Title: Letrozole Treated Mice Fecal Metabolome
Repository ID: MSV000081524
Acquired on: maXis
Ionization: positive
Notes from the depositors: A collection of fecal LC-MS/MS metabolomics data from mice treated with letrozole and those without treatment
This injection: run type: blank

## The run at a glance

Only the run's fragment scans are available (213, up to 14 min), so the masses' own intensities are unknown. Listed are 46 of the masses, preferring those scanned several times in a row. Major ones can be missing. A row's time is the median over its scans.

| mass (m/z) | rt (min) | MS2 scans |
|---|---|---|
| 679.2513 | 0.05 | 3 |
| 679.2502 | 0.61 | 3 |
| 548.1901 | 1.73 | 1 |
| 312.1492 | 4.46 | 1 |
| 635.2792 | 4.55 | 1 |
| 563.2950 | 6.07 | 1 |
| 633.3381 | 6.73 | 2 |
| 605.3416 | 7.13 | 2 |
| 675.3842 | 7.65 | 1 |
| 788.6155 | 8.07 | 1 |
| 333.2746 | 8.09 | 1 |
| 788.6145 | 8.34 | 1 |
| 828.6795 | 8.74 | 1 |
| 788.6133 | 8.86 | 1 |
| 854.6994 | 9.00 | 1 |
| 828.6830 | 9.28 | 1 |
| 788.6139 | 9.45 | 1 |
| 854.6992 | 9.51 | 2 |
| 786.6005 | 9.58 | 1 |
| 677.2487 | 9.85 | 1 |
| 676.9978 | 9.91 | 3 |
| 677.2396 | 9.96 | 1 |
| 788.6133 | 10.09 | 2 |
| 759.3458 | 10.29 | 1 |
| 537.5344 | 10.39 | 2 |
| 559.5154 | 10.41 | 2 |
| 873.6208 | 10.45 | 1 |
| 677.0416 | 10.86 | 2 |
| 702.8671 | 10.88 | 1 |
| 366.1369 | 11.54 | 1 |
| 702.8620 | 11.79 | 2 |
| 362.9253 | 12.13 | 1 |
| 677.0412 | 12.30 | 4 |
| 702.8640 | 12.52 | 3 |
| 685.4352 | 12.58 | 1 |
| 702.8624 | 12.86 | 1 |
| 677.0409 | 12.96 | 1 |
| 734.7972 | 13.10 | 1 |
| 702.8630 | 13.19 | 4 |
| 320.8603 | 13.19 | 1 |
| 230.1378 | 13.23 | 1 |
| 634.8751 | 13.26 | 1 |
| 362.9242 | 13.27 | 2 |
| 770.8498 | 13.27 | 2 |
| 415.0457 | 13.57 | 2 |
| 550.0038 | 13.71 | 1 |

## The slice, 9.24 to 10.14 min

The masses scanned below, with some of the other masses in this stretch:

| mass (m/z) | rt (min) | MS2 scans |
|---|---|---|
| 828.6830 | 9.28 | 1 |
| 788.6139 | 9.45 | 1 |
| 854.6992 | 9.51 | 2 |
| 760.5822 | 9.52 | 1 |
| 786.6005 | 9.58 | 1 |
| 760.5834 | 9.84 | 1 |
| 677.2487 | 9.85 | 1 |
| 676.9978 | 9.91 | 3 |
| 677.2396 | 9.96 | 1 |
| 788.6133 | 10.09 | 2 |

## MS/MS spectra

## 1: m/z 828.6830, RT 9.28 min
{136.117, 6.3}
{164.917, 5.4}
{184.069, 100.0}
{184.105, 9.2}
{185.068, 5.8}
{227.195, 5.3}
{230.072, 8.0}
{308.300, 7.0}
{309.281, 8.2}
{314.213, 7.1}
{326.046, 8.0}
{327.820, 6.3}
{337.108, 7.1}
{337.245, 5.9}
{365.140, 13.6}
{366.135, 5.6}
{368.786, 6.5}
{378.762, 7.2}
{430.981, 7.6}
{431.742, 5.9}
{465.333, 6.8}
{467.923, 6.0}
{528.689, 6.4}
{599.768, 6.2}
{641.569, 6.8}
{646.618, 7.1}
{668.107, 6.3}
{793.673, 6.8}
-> Tentative composition C48H95NO7P+.

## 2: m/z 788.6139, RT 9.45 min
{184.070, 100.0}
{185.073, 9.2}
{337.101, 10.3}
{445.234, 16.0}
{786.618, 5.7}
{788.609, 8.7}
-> [M+H]+ of PC 36:1, C44H86NO8P (rule-based lipid annotation).
Annotated peaks: 788.609 C44H87NO8P+ (precursor)

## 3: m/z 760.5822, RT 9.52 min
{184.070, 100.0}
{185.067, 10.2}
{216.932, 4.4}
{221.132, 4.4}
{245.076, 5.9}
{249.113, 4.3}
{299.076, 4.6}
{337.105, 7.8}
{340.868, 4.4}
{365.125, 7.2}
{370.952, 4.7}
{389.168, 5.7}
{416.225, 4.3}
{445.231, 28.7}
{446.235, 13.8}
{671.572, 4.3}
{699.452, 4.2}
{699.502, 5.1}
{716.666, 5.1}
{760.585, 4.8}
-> Fragments are those of a phosphatidylcholine. Mass fits PC 34:1, C42H82NO8P, as [M+H]+. Only the total of carbons and double bonds is known.
Annotated peaks: 760.585 C42H83NO8P+ (precursor); 389.168 C18H30O7P+; 245.076 C7H18O7P+; 185.067 C8H11NO4+•; 184.070 C5H15NO4P+

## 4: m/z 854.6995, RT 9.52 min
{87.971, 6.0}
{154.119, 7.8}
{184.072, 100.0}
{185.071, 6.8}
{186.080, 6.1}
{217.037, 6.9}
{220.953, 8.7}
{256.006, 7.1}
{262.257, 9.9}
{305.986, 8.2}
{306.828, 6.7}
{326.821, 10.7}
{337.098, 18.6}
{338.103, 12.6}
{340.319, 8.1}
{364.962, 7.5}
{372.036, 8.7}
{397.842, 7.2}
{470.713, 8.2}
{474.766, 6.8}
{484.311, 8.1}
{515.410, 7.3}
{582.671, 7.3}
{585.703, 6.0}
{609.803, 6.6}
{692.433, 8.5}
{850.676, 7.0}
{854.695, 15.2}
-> [M+H]+ of PC O-42:3, C50H96NO7P (rule-based lipid annotation). Sum composition; the individual chains are not resolved.
Annotated peaks: 854.695 C50H97NO7P+ (precursor); 484.311 C26H47NO5P+; 340.319 C21H42NO2+; 184.072 C5H15NO4P+

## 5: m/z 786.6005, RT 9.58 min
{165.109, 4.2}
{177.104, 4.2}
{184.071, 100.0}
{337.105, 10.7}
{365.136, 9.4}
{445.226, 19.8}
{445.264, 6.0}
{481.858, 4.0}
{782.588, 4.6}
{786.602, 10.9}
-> PC 36:2, C44H84NO8P, [M+H]+; phosphatidylcholine by its class-specific fragments.
Annotated peaks: 445.264 C23H42O6P+; 184.071 C5H15NO4P+; 165.109 C7H17O4+

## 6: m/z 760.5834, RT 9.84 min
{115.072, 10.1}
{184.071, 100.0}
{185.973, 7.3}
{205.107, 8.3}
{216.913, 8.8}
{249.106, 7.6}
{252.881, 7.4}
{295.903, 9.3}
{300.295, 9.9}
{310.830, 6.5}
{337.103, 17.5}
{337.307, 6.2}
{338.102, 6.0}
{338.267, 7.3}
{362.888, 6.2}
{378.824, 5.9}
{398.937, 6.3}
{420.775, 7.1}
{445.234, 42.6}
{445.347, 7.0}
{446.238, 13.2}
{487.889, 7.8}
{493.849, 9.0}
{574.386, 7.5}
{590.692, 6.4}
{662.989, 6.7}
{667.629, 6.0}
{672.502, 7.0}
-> Fragments are those of a phosphatidylcholine. Mass fits PC 34:1, C42H82NO8P, as [M+H]+. Only the total of carbons and double bonds is known.
Annotated peaks: 672.502 C41H71NO4P+; 338.267 C20H36NO3+; 337.307 C22H41O2+; 184.071 C5H15NO4P+

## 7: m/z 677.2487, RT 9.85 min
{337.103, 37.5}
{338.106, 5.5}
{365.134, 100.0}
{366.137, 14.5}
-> Candidate ion formulas, none certain: C27H41N4O16+, score 0.09.

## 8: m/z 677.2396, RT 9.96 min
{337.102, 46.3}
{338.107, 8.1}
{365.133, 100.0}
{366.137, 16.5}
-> Candidate ion formulas, none certain: C33H41O15+, score 0.26; C31H42NaO15+, score 0.13.

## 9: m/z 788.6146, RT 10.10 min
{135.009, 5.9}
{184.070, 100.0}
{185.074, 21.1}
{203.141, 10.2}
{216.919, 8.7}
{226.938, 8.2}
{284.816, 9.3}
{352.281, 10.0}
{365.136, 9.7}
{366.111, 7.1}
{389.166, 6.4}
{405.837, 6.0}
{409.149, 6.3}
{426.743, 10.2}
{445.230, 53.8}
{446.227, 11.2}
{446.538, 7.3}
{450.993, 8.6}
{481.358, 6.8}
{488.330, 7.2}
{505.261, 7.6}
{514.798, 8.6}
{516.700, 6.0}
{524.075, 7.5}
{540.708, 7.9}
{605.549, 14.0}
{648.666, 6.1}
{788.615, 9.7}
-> PC 36:1, C44H86NO8P, [M+H]+; phosphatidylcholine by its class-specific fragments.
Annotated peaks: 788.615 C44H87NO8P+ (precursor); 605.549 C42H71NO+•; 488.330 C22H51NO8P+; 481.358 C25H54O6P+; 389.166 C18H30O7P+; 352.281 C21H38NO3+; 203.141 C14H19O+; 184.070 C5H15NO4P+

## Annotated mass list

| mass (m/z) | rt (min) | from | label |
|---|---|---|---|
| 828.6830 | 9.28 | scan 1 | tentatively C48H95NO7P+ |
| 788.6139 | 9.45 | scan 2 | PC 36:1, C44H86NO8P [M+H]+ |
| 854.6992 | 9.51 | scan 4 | PC O-42:3, C50H96NO7P [M+H]+ |
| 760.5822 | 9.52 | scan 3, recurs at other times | PC 34:1, C42H82NO8P [M+H]+ (perhaps background, or a peak's tail) |
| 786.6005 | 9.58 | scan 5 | PC 36:2, C44H84NO8P [M+H]+ |
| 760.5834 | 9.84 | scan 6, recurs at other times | PC 34:1, C42H82NO8P [M+H]+ (perhaps background, or a peak's tail) |
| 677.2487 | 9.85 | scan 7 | unknown |
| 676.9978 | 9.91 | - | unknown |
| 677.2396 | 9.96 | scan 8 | unknown |
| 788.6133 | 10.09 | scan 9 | PC 36:1, C44H86NO8P [M+H]+ |